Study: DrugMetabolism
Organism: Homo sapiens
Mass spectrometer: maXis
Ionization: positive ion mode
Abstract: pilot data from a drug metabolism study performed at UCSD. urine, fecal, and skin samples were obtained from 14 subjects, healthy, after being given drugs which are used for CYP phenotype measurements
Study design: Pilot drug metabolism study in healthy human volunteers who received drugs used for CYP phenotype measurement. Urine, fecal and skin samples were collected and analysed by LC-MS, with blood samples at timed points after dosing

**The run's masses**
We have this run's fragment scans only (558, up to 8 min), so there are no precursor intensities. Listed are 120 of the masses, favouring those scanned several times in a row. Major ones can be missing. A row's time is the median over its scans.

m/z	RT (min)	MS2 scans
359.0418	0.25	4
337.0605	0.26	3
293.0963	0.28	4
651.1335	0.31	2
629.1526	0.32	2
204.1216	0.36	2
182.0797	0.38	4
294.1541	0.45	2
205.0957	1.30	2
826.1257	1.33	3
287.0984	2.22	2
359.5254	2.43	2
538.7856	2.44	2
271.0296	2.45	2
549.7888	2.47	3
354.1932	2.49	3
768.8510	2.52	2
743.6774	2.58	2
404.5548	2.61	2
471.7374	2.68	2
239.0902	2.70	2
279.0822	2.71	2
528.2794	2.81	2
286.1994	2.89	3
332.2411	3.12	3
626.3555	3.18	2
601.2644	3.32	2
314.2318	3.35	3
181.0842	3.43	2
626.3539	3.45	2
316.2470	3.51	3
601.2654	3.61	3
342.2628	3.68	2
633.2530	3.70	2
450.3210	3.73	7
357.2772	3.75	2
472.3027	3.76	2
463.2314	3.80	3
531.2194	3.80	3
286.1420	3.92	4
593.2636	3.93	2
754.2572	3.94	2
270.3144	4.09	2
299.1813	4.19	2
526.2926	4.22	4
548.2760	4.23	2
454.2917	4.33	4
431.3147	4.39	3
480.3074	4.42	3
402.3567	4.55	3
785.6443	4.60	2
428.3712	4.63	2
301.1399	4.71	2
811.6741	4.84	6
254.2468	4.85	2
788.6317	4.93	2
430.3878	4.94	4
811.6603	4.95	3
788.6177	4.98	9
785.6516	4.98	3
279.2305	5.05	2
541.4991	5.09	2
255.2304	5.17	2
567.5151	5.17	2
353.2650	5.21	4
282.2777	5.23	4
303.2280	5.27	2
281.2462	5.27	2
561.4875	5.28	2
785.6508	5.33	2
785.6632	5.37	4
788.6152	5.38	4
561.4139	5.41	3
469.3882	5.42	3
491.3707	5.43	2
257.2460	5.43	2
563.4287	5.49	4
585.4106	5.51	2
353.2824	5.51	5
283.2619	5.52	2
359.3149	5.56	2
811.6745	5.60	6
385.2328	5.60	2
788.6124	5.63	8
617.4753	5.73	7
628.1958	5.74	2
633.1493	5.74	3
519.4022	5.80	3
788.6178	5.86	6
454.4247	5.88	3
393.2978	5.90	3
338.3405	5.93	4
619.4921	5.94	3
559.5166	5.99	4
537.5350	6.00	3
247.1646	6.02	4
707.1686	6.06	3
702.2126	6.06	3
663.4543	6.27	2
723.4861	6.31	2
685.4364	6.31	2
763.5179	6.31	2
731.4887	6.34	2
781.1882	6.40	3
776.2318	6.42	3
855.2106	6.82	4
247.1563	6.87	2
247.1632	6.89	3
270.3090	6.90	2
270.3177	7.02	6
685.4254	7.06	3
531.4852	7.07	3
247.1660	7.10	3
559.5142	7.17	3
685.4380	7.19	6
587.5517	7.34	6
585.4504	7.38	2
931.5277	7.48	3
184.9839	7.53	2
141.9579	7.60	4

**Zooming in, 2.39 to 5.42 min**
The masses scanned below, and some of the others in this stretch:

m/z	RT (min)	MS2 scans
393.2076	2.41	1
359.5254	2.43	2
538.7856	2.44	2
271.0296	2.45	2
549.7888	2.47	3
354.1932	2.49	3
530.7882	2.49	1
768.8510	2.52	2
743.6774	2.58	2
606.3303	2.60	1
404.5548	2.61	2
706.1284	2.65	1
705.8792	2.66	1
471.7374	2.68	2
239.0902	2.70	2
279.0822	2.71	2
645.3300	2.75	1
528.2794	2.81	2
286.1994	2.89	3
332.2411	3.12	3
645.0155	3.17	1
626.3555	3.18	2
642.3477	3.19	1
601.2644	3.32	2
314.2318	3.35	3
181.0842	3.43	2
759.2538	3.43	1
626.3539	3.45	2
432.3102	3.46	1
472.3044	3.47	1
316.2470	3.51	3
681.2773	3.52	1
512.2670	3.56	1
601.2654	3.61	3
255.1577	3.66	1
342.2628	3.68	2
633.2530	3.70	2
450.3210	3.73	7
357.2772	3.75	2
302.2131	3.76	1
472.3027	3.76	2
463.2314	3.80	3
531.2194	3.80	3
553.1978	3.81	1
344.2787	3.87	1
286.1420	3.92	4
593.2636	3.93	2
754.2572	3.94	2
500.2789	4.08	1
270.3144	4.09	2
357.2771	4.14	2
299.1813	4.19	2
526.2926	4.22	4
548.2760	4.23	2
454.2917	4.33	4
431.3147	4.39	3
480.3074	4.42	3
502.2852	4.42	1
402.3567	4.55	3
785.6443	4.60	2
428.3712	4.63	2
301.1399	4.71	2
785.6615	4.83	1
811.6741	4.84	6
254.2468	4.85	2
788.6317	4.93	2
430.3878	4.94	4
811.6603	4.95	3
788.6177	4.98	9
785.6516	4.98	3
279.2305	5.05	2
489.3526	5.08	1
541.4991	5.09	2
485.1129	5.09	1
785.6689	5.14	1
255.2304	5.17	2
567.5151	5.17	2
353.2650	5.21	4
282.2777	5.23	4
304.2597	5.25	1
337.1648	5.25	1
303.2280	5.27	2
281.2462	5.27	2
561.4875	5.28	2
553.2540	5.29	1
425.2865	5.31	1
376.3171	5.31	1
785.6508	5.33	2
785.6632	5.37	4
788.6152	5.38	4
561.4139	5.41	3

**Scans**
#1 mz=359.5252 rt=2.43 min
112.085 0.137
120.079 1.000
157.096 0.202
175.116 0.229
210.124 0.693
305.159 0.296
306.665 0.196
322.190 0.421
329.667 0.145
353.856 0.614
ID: Not annotated.

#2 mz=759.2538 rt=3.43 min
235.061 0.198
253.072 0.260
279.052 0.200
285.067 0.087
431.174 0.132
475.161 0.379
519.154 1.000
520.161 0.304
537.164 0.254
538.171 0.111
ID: Tentative formulas, best first: C30H47O22+, score 0.17.

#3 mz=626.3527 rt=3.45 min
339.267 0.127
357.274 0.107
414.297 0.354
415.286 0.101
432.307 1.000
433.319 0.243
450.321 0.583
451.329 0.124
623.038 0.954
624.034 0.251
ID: C32H52NO11+; most likely C32H51NO11 as [M+H]+. No structure assigned. Confidence 0.96. Likely class: Steroids and steroid derivatives.
Annotated peaks:
450.321 = C26H44NO5+
432.307 = C26H42NO4+
414.297 = C26H40NO3+
357.274 = C24H37O2+
339.267 = C24H35O+
Chance of each structure for C32H51NO11 [M+H]+:
Glycochenodeoxycholic acid 3-glucuronide, CC(CCC(=O)NCC(=O)O)C1CCC2C3C(O)CC4CC(OC5OC(C(=O)O)C(O)C(O)C5O)CCC4(C)C3CCC12C (0.24)
CC(CCC(=O)NCC(=O)O)C1CCC2C3CCC4CC(OC5OC(C(=O)O)C(O)C(O)C5O)CCC4(C)C3CC(O)C12C (in silico) (0.05)
something else (0.71)

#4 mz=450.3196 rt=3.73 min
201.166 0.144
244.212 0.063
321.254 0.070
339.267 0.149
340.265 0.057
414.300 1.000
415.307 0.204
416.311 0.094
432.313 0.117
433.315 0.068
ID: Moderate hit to Glycoursodeoxycholic acid, CC(CCC(=O)NCC(=O)O)C1CCC2C3C(O)CC4CC(O)CCC4(C)C3CCC12C; C26H43NO5 as [M+H]+. The formula is firmer than the structure. The spectrum does not separate it from Glycohyodeoxycholic acid (CC(CCC(=O)NCC(=O)O)C1CCC2C3CC(O)C4CC(O)CCC4(C)C3CCC12C). Class: Lipids and lipid-like molecules > Steroids and steroid derivatives.
Annotated peaks:
432.313 = C26H42NO4+ (loss of H2O)
414.300 = C26H40NO3+ (loss of 2 H2O)
339.267 = C24H35O+
321.254 = C24H33+

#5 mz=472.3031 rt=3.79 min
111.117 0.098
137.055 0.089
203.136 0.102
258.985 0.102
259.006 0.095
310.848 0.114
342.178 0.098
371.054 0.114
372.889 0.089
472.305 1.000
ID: Elutes with scan 4, and together they fit one molecule, C26H43NO5, as [M+H]+ there and [M+Na]+ here. So this ion is probably C26H43NNaO5+.

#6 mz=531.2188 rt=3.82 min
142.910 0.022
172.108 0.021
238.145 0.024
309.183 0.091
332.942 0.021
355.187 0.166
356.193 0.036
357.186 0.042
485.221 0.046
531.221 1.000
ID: Ion formula probably C26H36NaO10+. Confidence 0.56.
Annotated peaks:
531.221 = precursor
355.187 = C20H28NaO4+

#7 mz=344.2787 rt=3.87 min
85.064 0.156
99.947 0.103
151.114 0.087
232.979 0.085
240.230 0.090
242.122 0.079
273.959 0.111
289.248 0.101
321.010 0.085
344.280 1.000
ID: Ion formula probably C19H38NO4+. This scan alone may not settle the call.

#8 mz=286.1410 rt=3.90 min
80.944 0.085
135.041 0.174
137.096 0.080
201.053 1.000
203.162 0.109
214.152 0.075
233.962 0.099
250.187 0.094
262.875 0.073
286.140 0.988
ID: Ion formula probably C17H20NO3+. Confidence 0.57. Likely class: Benzodioxoles.
Annotated peaks:
286.140 = precursor
201.053 = C12H9O3+ (loss of C5H11N)
137.096 = C9H13O+

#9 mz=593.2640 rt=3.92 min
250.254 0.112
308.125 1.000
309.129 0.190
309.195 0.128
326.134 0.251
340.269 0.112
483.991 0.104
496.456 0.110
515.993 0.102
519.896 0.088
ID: Ion formula C34H38N2NaO6+; adduct and structure open. This scan alone may not settle the call. Confidence 0.94.

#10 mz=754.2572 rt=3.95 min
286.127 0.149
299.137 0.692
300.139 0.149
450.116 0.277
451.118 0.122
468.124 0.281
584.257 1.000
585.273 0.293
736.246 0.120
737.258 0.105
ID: Mass differences fit H2O to 736.246. Tentative formulas, best first: C34H44NO18+, score 0.53. The first would be C34H43NO18 as [M+H]+. Under C34H44NO18+: fragment formulas: 736.246 C34H42NO17+, 286.127 C13H20NO6+.

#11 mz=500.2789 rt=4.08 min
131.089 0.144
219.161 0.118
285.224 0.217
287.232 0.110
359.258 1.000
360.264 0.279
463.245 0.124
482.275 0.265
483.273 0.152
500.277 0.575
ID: LPE 20:5, C25H42NO7P, [M+H]+; lysophosphatidylethanolamine by its class-specific fragments.
Annotated peaks:
500.277 = precursor
359.258 = C23H35O3+

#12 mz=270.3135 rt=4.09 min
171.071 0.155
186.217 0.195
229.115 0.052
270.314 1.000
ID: Ion formula C18H40N+; adduct and structure open. This scan alone may not settle the call.

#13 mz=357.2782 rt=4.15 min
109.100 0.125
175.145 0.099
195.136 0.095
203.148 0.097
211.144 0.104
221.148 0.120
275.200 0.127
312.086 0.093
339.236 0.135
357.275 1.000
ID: Ion formula probably C24H37O2+.

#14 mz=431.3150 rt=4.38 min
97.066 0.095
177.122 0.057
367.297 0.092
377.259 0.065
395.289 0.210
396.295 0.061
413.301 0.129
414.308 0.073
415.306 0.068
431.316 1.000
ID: Ion formula probably C27H43O4+.

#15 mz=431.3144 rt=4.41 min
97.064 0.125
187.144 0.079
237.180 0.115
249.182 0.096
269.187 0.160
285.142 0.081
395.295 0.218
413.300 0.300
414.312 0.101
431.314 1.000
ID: Ion formula probably C27H43O4+. Confidence 0.85.
Annotated peaks:
431.314 = precursor
413.300 = C27H41O3+ (loss of H2O)
395.295 = C27H39O2+ (loss of 2 H2O)
269.187 = C19H25O+
249.182 = C16H25O2+
97.064 = C6H9O+

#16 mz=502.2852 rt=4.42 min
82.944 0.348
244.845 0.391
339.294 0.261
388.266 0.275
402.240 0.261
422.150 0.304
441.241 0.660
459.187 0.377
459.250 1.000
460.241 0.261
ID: Ion formula C23H46NNaO7P+; adduct and structure open. This scan alone may not settle the call.

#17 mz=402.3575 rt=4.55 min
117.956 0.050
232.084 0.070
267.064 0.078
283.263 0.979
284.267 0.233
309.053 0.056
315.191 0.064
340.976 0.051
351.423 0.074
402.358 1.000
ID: [M]+ of C23H48NO4; a weak lead is 2-hexadecanoyloxyethyl-bis(2-hydroxyethyl)-methylazanium, CCCCCCCCCCCCCCCC(=O)OCC[N+](C)(CCO)CCO or something close to it. This scan alone may not settle the call. Confidence 0.64.
Annotated peaks:
402.358 = precursor
283.263 = C18H35O2+

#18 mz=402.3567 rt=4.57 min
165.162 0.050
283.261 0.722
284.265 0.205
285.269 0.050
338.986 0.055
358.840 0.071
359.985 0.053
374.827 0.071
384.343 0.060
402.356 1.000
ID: [M]+ of C23H48NO4; a weak lead is 2-hexadecanoyloxyethyl-bis(2-hydroxyethyl)-methylazanium, CCCCCCCCCCCCCCCC(=O)OCC[N+](C)(CCO)CCO or something close to it. This scan alone may not settle the call. Confidence 0.64.
Annotated peaks:
402.356 = precursor
384.343 = C23H46NO3+ (loss of H2O)
283.261 = C18H35O2+
165.162 = C12H21+

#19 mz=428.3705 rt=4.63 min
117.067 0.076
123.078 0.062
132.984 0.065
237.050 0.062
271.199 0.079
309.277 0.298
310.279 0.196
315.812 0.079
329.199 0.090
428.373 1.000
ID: Ion formula C25H50NO4+; adduct and structure open. This scan alone may not settle the call.

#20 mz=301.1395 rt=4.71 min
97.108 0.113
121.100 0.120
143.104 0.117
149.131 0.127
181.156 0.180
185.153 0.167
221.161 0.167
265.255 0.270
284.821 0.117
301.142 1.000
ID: Ion formula probably C16H22NaO4+. This scan alone may not settle the call.

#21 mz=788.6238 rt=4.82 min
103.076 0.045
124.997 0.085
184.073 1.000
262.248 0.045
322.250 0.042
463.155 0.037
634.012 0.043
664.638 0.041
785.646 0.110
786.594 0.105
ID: C44H87NO8P+; most likely C44H86NO8P as [M+H]+. No structure assigned. Confidence 0.87. Likely class: Glycerophospholipids. This scan alone may not settle the call.
Annotated peaks:
184.073 = C5H15NO4P+
103.076 = C5H11O2+

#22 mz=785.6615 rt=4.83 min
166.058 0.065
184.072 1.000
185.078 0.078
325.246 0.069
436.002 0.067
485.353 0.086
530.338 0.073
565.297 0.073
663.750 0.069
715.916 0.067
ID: Tentatively the lipid SM 40:2;O2 (C45H89N2O6P, [M+H]+). This scan alone may not settle the call. Confidence 0.68.
Annotated peaks:
184.072 = C5H15NO4P+

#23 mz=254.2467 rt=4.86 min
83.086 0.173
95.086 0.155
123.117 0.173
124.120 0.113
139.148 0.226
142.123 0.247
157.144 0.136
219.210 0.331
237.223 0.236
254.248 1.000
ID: Ion formula probably C16H32NO+. Confidence 0.61.
Annotated peaks:
254.248 = precursor
219.210 = C16H27+ (loss of H2O + NH3)
142.123 = C8H16NO+
139.148 = C10H19+
123.117 = C9H15+
95.086 = C7H11+
83.086 = C6H11+

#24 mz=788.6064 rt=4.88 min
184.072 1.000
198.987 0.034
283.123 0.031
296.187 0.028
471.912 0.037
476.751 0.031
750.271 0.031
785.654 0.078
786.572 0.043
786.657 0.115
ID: Probably PC 36:1, C44H86NO8P, as [M+H]+. Confidence 0.74.
Annotated peaks:
184.072 = C5H15NO4P+

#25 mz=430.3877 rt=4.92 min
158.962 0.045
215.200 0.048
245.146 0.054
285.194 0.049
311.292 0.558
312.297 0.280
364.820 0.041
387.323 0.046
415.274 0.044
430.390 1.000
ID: Ion formula probably C25H52NO4+. Confidence 0.57.
Annotated peaks:
430.390 = precursor
311.292 = C20H39O2+
215.200 = C13H27O2+

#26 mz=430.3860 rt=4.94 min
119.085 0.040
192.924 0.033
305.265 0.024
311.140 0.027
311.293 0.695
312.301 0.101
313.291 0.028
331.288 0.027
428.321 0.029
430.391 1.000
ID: Ion formula probably C25H52NO4+. This scan alone may not settle the call. Confidence 0.76.
Annotated peaks:
430.391 = precursor
311.293 = C20H39O2+
119.085 = C9H11+

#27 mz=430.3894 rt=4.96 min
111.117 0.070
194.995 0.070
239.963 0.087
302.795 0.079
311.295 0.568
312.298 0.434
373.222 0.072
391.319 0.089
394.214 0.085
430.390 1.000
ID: Ion formula probably C25H52NO4+. This scan alone may not settle the call. Confidence 0.76.
Annotated peaks:
430.390 = precursor
311.295 = C20H39O2+
111.117 = C8H15+

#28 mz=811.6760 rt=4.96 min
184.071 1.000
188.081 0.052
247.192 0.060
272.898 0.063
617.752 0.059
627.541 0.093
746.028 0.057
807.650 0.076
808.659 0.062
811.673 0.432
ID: Probably SM 42:3;O2, C47H91N2O6P, as [M+H]+. This scan alone may not settle the call. Confidence 0.78.
Annotated peaks:
811.673 = precursor
184.071 = C5H15NO4P+

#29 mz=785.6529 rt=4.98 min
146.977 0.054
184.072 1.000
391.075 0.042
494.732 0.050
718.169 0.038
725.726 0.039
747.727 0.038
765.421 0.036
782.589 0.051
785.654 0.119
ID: Probably SM 40:2;O2, C45H89N2O6P, as [M+H]+. This scan alone may not settle the call. Confidence 0.70.
Annotated peaks:
785.654 = precursor
184.072 = C5H15NO4P+

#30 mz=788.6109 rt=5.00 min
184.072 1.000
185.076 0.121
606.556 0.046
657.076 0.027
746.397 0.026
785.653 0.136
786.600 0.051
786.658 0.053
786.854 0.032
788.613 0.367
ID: Probably PC 36:1, C44H86NO8P, as [M+H]+. Confidence 0.76.
Annotated peaks:
788.613 = precursor
184.072 = C5H15NO4P+

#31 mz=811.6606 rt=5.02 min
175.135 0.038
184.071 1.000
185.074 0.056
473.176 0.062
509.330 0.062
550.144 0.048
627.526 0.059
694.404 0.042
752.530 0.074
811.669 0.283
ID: Tentatively the lipid SM 42:3;O2 (C47H91N2O6P, [M+H]+). Confidence 0.56.
Annotated peaks:
811.669 = precursor
184.071 = C5H15NO4P+

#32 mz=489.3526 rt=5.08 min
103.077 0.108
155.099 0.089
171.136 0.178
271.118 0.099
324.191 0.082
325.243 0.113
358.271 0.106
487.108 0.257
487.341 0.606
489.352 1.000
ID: Ion formula probably C30H49O5+. This scan alone may not settle the call.

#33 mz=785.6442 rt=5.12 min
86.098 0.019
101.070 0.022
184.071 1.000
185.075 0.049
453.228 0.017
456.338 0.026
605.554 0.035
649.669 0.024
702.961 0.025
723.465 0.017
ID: Tentatively the lipid SM 40:2;O2 (C45H89N2O6P, [M+H]+). This scan alone may not settle the call. Confidence 0.55.
Annotated peaks:
184.071 = C5H15NO4P+

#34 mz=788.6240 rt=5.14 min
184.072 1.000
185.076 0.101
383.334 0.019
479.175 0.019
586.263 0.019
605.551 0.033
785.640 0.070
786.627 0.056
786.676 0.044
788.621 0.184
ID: C44H87NO8P+; most likely C44H86NO8P as [M+H]+. No structure assigned. This scan alone may not settle the call. Confidence 0.90.
Annotated peaks:
788.621 = precursor
184.072 = C5H15NO4P+

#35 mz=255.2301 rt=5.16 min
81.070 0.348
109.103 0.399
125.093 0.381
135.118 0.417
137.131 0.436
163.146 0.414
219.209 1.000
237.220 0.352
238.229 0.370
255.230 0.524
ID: Ion formula C16H31O2+; adduct and structure open. Confidence 0.98.
Annotated peaks:
255.230 = precursor
237.220 = C16H29O+ (loss of H2O)
219.209 = C16H27+ (loss of 2 H2O)
137.131 = C10H17+
81.070 = C6H9+

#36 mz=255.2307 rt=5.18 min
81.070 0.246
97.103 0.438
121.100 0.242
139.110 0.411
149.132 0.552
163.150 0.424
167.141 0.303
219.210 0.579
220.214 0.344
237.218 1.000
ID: Ion formula C16H31O2+; adduct and structure open. Some main peaks are unassigned, so the spectrum may be mixed.

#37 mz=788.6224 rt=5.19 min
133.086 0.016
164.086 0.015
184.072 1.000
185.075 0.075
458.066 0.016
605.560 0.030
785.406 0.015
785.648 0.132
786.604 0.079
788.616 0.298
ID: C44H87NO8P+; most likely C44H86NO8P as [M+H]+. No structure assigned. This scan alone may not settle the call. Confidence 0.81.
Annotated peaks:
788.616 = precursor
184.072 = C5H15NO4P+

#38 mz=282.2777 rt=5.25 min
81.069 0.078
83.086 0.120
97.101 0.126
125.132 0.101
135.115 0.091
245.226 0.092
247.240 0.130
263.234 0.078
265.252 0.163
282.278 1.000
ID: [M+H]+ of C18H35NO. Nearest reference: FA 18:1 amide; the fit is partial. The chain is known only by its carbons and double bonds. Compound class: fatty acid amide.
Annotated peaks:
282.278 = precursor
265.252 = C18H33O+ (loss of NH3)
247.240 = C18H31+ (loss of H2O + NH3)
135.115 = C10H15+
125.132 = C9H17+
97.101 = C7H13+
83.086 = C6H11+
81.069 = C6H9+

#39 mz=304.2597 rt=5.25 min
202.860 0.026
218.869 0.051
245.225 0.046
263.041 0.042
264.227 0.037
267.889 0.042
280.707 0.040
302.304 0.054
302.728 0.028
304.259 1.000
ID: Appears at about the same time as scan 38, and together they fit one molecule, C18H35NO, as [M+H]+ there and [M+Na]+ here. That would make the ion C18H35NNaO+.

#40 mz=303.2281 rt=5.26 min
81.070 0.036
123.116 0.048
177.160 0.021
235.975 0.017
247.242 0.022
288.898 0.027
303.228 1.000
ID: Ion formula C18H32NaO2+; adduct and structure open. Another ion of the same compound would help confirm this. Confidence 0.95.
Annotated peaks:
303.228 = precursor
123.116 = C9H15+
81.070 = C6H9+

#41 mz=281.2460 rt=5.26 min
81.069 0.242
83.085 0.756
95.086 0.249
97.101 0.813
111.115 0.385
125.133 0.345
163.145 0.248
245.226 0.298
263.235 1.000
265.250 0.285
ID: Ion formula C18H33O2+; adduct and structure open. Confidence 1.00. Likely class: Fatty Acyls.
Annotated peaks:
263.235 = C18H31O+ (loss of H2O)
245.226 = C18H29+ (loss of 2 H2O)
125.133 = C9H17+
111.115 = C8H15+
97.101 = C7H13+
95.086 = C7H11+
83.085 = C6H11+
81.069 = C6H9+

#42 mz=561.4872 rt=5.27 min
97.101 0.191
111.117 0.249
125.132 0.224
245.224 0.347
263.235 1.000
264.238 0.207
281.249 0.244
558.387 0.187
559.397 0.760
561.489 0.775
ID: Ion formula C36H65O4+; adduct and structure open. Confidence 1.00.
Annotated peaks:
561.489 = precursor
281.249 = C18H33O2+
263.235 = C18H31O+
245.224 = C18H29+
125.132 = C9H17+
111.117 = C8H15+
97.101 = C7H13+

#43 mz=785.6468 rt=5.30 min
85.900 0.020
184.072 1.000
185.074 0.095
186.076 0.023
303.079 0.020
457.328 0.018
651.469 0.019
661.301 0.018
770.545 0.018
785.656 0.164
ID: Probably SM 40:2;O2, C45H89N2O6P, as [M+H]+. This scan alone may not settle the call. Confidence 0.82.
Annotated peaks:
785.656 = precursor
184.072 = C5H15NO4P+

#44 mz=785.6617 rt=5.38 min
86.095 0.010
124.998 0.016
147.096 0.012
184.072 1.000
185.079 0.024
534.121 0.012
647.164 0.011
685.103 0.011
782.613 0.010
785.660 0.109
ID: [M+H]+ of SM 40:2;O2, C45H89N2O6P. Confidence 0.92.
Annotated peaks:
184.072 = C5H15NO4P+

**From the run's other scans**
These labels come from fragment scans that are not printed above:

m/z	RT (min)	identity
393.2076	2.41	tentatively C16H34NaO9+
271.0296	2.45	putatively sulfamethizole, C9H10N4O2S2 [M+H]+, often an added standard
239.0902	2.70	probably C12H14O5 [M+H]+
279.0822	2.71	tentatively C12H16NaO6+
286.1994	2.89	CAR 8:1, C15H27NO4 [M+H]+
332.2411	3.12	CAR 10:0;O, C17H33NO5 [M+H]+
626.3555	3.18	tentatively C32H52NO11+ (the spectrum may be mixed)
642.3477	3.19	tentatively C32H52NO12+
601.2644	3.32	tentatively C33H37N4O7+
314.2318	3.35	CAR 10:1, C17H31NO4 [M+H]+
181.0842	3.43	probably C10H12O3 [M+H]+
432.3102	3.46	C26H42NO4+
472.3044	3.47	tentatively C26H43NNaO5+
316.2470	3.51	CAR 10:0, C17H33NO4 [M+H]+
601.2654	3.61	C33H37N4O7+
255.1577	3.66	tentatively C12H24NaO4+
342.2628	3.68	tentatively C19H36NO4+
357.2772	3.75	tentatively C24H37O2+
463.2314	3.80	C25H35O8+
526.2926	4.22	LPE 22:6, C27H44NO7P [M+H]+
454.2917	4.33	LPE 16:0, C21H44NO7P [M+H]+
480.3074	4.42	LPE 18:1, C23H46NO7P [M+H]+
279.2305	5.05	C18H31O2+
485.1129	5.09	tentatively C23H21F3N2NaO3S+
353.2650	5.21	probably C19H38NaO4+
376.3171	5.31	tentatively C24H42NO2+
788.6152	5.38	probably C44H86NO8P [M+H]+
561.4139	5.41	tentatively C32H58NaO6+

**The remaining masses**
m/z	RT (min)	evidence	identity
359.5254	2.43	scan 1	unlabelled
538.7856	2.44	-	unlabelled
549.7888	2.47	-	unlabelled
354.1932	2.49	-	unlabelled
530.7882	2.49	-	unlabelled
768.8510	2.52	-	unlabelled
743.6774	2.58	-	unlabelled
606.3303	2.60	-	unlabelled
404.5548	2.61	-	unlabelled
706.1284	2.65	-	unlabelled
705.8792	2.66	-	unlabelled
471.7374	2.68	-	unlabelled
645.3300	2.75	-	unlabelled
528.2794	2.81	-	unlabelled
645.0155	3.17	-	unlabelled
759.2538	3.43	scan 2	unlabelled
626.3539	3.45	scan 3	probably C32H51NO11 [M+H]+
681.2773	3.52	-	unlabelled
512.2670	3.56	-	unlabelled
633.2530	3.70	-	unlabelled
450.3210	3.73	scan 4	tentatively Glycoursodeoxycholic acid or an isomer, C26H43NO5 [M+H]+
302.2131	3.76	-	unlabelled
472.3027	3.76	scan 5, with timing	probably [M+Na]+ of the molecule that gives 450.3210 (tentatively Glycoursodeoxycholic acid or an isomer)
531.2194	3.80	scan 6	tentatively C26H36NaO10+
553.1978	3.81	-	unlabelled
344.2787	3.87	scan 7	tentatively C19H38NO4+
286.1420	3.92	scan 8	tentatively C17H20NO3+
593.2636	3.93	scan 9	probably C34H38N2NaO6+
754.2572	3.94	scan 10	unlabelled
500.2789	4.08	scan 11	LPE 20:5, C25H42NO7P [M+H]+
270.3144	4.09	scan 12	probably C18H40N+
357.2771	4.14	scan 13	tentatively C24H37O2+
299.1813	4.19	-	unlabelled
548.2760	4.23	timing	probably [M+Na]+ of the molecule that gives 526.2926 (LPE 22:6)
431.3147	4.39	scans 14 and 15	tentatively C27H43O4+
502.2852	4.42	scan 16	probably C23H46NNaO7P+
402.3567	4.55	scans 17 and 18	tentatively 2-hexadecanoyloxyethyl-bis(2-hydroxyethyl)-methylazanium or an isomer, C23H48NO4 [M]+, usually a lab contaminant
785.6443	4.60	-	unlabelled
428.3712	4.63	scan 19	probably C25H50NO4+
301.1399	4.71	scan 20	tentatively C16H22NaO4+
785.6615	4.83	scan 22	tentatively SM 40:2;O2, C45H89N2O6P [M+H]+
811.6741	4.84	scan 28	likely SM 42:3;O2, C47H91N2O6P [M+H]+
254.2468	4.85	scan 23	tentatively C16H32NO+
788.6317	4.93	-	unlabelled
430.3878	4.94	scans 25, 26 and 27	tentatively C25H52NO4+
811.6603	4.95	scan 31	tentatively SM 42:3;O2, C47H91N2O6P [M+H]+
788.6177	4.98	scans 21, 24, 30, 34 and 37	likely PC 36:1, C44H86NO8P [M+H]+
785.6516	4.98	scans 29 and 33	likely SM 40:2;O2, C45H89N2O6P [M+H]+
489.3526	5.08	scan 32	tentatively C30H49O5+
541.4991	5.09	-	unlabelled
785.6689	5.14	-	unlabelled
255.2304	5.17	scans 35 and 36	C16H31O2+
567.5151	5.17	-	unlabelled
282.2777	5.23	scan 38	tentatively FA 18:1 amide or an isomer, C18H35NO [M+H]+, usually a lab contaminant
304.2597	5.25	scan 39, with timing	probably [M+Na]+ of the molecule that gives 282.2777 (tentatively FA 18:1 amide or an isomer), usually a lab contaminant
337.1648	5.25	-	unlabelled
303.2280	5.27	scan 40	probably C18H32NaO2+
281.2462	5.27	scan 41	C18H33O2+
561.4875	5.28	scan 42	C36H65O4+
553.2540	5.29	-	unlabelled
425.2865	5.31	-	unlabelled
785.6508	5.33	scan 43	likely SM 40:2;O2, C45H89N2O6P [M+H]+
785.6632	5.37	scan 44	SM 40:2;O2, C45H89N2O6P [M+H]+

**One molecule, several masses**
- At 3.73 min, 2 masses probably come from one molecule, tentatively Glycoursodeoxycholic acid or an isomer (C26H43NO5): 450.3210 [M+H]+ and 472.3027 [M+Na]+.
- At 4.22 min, 2 masses probably come from one molecule, LPE 22:6 (C27H44NO7P): 526.2926 [M+H]+ and 548.2760 [M+Na]+.
- At 5.23 min, 2 masses probably come from one molecule, tentatively FA 18:1 amide or an isomer (C18H35NO), usually a lab contaminant: 282.2777 [M+H]+ and 304.2597 [M+Na]+.